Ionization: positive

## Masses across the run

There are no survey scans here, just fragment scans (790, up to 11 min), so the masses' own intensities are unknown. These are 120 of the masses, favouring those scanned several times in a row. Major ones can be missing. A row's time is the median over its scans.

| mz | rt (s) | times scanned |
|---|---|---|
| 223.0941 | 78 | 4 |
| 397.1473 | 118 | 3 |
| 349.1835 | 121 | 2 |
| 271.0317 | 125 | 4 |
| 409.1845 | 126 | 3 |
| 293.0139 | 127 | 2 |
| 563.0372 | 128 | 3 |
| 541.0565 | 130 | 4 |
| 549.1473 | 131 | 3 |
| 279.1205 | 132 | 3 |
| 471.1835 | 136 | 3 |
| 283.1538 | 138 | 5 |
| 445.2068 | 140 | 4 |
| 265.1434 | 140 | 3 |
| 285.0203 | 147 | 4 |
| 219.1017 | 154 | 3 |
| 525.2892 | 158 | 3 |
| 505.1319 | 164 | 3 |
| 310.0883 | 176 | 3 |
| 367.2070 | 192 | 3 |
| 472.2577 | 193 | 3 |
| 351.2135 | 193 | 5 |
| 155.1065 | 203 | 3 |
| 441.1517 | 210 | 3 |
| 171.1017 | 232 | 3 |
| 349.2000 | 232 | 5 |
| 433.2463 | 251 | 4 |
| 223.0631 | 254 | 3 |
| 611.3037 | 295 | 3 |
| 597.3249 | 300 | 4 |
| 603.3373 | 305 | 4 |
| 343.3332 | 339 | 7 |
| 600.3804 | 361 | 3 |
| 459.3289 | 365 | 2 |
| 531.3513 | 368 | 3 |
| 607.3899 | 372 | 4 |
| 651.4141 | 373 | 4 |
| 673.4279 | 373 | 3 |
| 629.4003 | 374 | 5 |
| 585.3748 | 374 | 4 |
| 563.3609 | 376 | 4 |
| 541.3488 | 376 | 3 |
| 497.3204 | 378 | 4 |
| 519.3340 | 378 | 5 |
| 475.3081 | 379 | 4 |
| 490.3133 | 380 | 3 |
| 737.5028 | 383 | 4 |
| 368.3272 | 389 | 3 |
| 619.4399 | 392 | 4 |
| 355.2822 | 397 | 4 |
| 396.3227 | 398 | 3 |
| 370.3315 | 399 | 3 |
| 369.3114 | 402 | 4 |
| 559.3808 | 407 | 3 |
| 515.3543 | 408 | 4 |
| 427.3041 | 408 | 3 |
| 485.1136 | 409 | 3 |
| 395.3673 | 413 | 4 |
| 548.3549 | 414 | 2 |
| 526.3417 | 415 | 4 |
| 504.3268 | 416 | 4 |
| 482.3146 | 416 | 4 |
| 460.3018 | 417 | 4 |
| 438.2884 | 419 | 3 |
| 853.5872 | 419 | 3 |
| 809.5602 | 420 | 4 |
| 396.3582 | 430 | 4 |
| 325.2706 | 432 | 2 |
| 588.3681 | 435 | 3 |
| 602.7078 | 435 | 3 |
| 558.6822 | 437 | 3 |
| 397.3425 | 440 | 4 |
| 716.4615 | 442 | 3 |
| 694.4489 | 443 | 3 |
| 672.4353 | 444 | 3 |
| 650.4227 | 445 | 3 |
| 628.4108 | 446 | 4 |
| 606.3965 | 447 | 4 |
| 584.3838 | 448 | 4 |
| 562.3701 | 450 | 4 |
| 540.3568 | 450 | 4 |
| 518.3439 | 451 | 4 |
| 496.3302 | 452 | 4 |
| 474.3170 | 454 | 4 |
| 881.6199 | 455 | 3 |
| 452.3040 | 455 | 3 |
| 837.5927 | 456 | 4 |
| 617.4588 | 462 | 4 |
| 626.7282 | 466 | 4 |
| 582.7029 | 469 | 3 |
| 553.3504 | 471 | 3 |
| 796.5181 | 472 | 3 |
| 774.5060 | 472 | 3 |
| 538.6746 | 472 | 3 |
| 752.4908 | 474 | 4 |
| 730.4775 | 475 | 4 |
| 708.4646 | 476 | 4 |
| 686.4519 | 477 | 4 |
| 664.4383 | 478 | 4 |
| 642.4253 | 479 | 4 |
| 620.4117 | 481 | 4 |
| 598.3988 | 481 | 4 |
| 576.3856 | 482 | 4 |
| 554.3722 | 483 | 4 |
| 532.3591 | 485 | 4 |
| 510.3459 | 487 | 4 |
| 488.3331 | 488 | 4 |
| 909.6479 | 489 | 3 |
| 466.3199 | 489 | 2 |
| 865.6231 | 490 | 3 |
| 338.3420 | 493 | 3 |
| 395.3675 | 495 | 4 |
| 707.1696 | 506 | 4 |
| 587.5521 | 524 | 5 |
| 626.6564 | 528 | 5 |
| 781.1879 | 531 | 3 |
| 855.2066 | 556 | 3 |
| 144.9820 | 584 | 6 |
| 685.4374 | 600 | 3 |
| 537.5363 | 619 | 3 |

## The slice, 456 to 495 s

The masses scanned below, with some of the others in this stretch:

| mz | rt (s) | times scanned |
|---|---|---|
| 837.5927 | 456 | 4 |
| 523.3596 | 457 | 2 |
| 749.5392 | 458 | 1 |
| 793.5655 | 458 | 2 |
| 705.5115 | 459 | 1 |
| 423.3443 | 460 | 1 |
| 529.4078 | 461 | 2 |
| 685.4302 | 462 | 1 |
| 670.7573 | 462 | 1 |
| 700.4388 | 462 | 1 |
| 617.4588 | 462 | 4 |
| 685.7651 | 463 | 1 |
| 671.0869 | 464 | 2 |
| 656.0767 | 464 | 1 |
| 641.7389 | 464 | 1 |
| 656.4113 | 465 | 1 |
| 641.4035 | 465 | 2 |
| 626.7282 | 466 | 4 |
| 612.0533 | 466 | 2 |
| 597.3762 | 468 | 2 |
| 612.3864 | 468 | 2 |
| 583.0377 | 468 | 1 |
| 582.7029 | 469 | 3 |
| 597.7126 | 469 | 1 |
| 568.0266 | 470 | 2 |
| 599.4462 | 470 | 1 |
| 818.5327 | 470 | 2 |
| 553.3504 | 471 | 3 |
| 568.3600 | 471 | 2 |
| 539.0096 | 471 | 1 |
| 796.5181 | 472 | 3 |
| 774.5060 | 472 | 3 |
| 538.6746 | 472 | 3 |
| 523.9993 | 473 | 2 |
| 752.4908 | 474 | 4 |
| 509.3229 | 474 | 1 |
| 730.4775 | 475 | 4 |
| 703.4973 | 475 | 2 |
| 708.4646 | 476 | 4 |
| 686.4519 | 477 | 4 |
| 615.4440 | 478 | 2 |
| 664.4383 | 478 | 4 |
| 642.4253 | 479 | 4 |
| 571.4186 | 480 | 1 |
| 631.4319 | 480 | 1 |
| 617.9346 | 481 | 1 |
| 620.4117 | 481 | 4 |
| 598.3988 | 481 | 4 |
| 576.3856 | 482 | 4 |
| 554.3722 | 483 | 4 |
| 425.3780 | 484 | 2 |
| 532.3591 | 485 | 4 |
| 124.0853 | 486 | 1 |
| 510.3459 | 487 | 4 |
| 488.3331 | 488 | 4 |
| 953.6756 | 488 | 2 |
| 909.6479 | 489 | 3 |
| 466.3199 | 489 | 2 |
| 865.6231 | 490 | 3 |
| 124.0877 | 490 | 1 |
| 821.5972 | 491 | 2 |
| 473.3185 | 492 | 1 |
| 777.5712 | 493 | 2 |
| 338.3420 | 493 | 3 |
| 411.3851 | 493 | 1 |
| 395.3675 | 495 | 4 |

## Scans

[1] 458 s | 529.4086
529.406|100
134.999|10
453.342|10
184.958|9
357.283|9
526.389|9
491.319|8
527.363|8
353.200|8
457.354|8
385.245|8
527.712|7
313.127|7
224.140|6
Tentative composition C28H58NaO7+. This ion alone may not settle the call.

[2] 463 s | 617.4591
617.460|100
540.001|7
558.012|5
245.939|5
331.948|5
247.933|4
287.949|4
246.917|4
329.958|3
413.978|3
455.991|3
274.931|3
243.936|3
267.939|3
Tentative composition C32H66NaO9+. This ion alone may not settle the call.

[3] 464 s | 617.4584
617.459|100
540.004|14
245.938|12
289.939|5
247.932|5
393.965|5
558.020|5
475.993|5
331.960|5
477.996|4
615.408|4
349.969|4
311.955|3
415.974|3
Tentative composition C32H66NaO9+. This ion alone may not settle the call.

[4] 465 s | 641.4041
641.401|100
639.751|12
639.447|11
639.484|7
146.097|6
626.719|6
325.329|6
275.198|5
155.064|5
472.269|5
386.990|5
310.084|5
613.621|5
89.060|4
Tentative composition C36H58NaO8+. A better scan would help confirm this.

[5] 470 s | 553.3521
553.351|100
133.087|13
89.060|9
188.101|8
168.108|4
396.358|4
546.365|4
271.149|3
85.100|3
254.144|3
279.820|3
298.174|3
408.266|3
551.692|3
Tentative composition C32H50NaO6+. A better scan would help confirm this.

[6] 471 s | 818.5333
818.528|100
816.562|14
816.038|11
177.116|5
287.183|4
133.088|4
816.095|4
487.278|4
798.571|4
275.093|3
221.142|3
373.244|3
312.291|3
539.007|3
Tentative composition C46H77NO9P+. A better scan would help confirm this.

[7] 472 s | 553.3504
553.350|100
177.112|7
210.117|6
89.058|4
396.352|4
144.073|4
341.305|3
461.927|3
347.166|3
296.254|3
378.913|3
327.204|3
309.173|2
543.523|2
Tentative composition C32H50NaO6+. A better scan would help confirm this.

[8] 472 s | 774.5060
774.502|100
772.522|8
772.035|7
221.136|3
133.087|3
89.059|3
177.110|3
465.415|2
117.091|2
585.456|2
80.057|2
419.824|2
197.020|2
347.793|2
By mass alone: 117.091 C6H13O2+, 89.059 C4H9O2+. Often a marker: 89.059 (polyethylene glycol unit); isomers are possible. No formula scored well. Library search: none.

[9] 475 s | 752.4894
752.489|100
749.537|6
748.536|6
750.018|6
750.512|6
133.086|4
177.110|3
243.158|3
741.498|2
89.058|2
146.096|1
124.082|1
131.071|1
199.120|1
By mass alone: 146.096 C10H12N+, 133.086 C6H13O3+, 131.071 C6H11O3+. Often a marker: 133.086 (polyethylene glycol unit); isomers are possible. No formula scored well. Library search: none.

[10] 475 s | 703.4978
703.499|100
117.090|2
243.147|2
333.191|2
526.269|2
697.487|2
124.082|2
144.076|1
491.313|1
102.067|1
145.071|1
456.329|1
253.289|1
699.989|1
Tentative composition C36H72NaO11+. A better scan would help confirm this.

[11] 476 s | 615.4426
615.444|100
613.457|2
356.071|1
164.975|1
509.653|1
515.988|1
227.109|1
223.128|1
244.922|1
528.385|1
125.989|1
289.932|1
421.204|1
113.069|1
Ion formula C32H64NaO9+; adduct and structure open. This ion alone may not settle the call.

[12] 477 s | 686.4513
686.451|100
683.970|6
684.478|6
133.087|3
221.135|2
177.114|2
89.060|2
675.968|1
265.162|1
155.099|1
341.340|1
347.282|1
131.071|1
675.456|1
By mass alone: 89.060 C4H9O2+. Often a marker: 89.060 (polyethylene glycol unit); isomers are possible. No formula scored well. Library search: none.

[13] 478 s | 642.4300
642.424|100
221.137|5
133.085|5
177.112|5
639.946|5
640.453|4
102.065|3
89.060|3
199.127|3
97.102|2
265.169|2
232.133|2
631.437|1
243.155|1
By mass alone: 102.065 C3H8N3O+, 97.102 C7H13+, 89.060 C4H9O2+. Often a marker: 89.060 (polyethylene glycol unit); isomers are possible. No formula scored well. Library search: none.

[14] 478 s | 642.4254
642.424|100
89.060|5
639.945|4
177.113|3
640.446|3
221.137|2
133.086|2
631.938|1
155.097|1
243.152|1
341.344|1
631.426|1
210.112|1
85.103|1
By mass alone: 133.086 C6H13O3+, 89.060 C4H9O2+. Often a marker: 133.086 (polyethylene glycol unit), 89.060 (polyethylene glycol unit); isomers are possible. No formula scored well. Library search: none.

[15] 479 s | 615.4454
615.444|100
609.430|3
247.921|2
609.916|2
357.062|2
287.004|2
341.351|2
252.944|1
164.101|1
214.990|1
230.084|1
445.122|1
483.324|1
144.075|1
Ion formula C32H64NaO9+; adduct and structure open. This ion alone may not settle the call.

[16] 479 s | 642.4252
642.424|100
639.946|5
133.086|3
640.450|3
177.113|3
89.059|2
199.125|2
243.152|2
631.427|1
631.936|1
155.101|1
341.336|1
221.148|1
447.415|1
By mass alone: 133.086 C6H13O3+, 89.059 C4H9O2+. Often a marker: 133.086 (polyethylene glycol unit), 89.059 (polyethylene glycol unit); isomers are possible. No formula scored well. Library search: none.

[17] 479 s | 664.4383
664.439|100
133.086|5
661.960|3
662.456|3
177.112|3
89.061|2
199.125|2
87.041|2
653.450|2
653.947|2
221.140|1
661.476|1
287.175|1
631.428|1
By mass alone: 133.086 C6H13O3+. Often a marker: 133.086 (polyethylene glycol unit); isomers are possible. No formula scored well. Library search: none.

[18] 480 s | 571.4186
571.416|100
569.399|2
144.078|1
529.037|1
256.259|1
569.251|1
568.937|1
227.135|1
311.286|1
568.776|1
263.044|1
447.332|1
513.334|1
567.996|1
Ion formula C30H60NaO8+; adduct and structure open. This ion alone may not settle the call.

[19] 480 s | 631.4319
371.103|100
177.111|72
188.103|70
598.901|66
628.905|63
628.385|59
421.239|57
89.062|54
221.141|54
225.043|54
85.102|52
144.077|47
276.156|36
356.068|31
By mass alone: 85.102 C6H13+. No formula scored well. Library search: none.

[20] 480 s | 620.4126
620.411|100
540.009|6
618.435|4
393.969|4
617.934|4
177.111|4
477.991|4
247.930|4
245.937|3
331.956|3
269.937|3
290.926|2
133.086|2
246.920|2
By mass alone: 133.086 C6H13O3+. Often a marker: 133.086 (polyethylene glycol unit); isomers are possible. No formula scored well. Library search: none.

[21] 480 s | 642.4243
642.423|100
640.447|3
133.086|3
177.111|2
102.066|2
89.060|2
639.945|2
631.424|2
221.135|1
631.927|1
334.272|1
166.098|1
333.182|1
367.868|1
Tentative composition C31H64NO10S+.

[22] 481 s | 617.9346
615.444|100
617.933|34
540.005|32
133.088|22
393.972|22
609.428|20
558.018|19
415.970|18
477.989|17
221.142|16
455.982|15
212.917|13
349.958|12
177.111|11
Likely inorganic or metal-containing ion. Estimated probability 0.80.

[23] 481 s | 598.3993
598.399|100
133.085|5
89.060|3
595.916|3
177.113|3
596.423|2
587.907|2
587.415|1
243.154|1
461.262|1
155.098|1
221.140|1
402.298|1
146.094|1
By mass alone: 89.060 C4H9O2+. Often a marker: 89.060 (polyethylene glycol unit); isomers are possible. No formula scored well. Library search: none.

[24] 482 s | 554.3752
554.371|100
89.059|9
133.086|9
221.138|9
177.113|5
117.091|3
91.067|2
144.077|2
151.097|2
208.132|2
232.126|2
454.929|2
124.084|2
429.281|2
By mass alone: 133.086 C6H13O3+, 89.059 C4H9O2+. Often a marker: 133.086 (polyethylene glycol unit), 89.059 (polyethylene glycol unit); isomers are possible. No formula scored well. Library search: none.

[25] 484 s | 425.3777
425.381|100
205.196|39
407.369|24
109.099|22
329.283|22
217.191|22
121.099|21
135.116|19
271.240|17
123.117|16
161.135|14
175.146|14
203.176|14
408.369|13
By mass alone: 135.116 C10H15+, 123.117 C9H15+. No formula scored well. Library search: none.

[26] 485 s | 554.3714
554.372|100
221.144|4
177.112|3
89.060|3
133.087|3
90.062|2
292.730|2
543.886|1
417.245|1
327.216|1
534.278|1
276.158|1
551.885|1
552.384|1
By mass alone: 89.060 C4H9O2+. Often a marker: 89.060 (polyethylene glycol unit); isomers are possible. No formula scored well. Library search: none.

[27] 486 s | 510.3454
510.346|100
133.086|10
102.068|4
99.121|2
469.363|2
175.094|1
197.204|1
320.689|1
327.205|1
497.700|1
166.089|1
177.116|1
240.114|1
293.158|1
Tentative composition C25H54NO5P2+. A better scan would help confirm this.

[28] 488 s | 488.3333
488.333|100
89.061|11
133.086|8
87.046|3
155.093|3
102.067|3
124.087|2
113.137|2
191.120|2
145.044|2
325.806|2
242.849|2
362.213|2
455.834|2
By mass alone: 133.086 C6H13O3+. Often a marker: 133.086 (polyethylene glycol unit); isomers are possible. No formula scored well. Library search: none.

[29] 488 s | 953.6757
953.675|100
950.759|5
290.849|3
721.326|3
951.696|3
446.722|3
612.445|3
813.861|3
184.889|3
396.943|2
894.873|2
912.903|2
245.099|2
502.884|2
Ion formula C48H98NaO16+; adduct and structure open. This ion alone may not settle the call.

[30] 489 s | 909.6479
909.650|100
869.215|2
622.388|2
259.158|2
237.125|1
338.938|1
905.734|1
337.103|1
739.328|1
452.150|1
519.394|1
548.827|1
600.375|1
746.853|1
Tentative composition C46H94NaO15+. This ion alone may not settle the call.

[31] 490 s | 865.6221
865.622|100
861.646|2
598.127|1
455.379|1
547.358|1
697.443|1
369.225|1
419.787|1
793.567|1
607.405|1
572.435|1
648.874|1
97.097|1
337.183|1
Tentative composition C44H90NaO14+. This ion alone may not settle the call.

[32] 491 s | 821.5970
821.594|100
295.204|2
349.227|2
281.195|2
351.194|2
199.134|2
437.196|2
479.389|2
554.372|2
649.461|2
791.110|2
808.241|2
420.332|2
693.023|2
Tentative composition C42H86NaO13+. This ion alone may not settle the call.

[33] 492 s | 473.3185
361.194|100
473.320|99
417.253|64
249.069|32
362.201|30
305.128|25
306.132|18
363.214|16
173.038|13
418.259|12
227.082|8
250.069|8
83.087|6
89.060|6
Ion C29H46O3P+, likely [M+H]+ of C29H45O3P; structure open.

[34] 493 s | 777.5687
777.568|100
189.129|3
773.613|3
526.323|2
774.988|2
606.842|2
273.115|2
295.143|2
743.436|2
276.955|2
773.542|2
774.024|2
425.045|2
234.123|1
Ion formula C40H82NaO12+; adduct and structure open. This ion alone may not settle the call.

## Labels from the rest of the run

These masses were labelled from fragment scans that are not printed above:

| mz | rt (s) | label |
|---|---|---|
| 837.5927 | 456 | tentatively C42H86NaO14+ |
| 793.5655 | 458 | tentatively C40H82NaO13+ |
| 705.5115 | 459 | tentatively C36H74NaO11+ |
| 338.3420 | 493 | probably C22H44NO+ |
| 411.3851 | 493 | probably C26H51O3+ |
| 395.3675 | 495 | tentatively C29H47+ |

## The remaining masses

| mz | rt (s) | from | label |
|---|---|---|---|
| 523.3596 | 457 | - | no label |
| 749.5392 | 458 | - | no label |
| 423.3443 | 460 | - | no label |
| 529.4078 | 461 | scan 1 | tentatively C28H58NaO7+ |
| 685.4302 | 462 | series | probably a PEG-type polymer or detergent, one of a series with steps of C2H4O |
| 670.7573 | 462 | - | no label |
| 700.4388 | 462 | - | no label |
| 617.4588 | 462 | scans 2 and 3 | tentatively C32H66NaO9+ |
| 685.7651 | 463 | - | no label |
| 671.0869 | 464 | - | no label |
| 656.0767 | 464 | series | probably a PEG-type polymer or detergent, one of a series with steps of C2H4O |
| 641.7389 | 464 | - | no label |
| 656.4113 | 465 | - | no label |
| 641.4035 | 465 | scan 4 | tentatively C36H58NaO8+, in a PEG-type series, so probably a contaminant |
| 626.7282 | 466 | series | probably a PEG-type polymer or detergent, one of a series with steps of C2H4O |
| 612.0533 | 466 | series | probably a PEG-type polymer or detergent, one of a series with steps of C2H4O |
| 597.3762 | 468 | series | probably a PEG-type polymer or detergent, one of a series with steps of C2H4O |
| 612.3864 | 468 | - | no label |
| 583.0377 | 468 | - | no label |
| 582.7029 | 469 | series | probably a PEG-type polymer or detergent, one of a series with steps of C2H4O |
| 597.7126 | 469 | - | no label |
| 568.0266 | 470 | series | probably a PEG-type polymer or detergent, one of a series with steps of C2H4O |
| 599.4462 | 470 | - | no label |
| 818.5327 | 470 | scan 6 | tentatively C46H77NO9P+, in a PEG-type series, so probably a contaminant |
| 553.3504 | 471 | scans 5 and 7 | tentatively C32H50NaO6+, in a PEG-type series, so probably a contaminant |
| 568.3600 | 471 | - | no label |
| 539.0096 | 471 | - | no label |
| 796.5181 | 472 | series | probably a PEG-type polymer or detergent, one of a series with steps of C2H4O |
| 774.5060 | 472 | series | probably a PEG-type polymer or detergent, one of a series with steps of C2H4O |
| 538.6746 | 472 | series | probably a PEG-type polymer or detergent, one of a series with steps of C2H4O |
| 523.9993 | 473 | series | probably a PEG-type polymer or detergent, one of a series with steps of C2H4O |
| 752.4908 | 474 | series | probably a PEG-type polymer or detergent, one of a series with steps of C2H4O |
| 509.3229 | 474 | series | probably a PEG-type polymer or detergent, one of a series with steps of C2H4O |
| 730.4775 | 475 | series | probably a PEG-type polymer or detergent, one of a series with steps of C2H4O |
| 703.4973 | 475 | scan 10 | tentatively C36H72NaO11+ |
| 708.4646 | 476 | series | probably a PEG-type polymer or detergent, one of a series with steps of C2H4O |
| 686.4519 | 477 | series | probably a PEG-type polymer or detergent, one of a series with steps of C2H4O |
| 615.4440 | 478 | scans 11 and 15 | probably C32H64NaO9+ |
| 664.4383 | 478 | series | probably a PEG-type polymer or detergent, one of a series with steps of C2H4O |
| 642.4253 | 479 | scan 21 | tentatively C31H64NO10S+, in a PEG-type series, so probably a contaminant |
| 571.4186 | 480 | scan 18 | probably C30H60NaO8+ |
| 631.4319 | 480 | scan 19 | no label |
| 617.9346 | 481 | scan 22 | probably an inorganic or metal-containing ion |
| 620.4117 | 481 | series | probably a PEG-type polymer or detergent, one of a series with steps of C2H4O |
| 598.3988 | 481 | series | probably a PEG-type polymer or detergent, one of a series with steps of C2H4O |
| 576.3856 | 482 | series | probably a PEG-type polymer or detergent, one of a series with steps of C2H4O |
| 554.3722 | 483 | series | probably a PEG-type polymer or detergent, one of a series with steps of C2H4O |
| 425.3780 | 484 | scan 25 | no label |
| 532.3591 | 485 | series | probably a PEG-type polymer or detergent, one of a series with steps of C2H4O |
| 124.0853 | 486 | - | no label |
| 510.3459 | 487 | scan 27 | tentatively C25H54NO5P2+, in a PEG-type series, so probably a contaminant |
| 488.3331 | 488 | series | probably a PEG-type polymer or detergent, one of a series with steps of C2H4O |
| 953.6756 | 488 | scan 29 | probably C48H98NaO16+ |
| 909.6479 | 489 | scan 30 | tentatively C46H94NaO15+ |
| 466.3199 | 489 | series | probably a PEG-type polymer or detergent, one of a series with steps of C2H4O |
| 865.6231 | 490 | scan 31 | tentatively C44H90NaO14+ |
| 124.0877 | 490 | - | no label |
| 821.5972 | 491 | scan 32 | tentatively C42H86NaO13+ |
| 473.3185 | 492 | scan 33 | probably C29H45O3P [M+H]+ |
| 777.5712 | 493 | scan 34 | probably C40H82NaO12+ |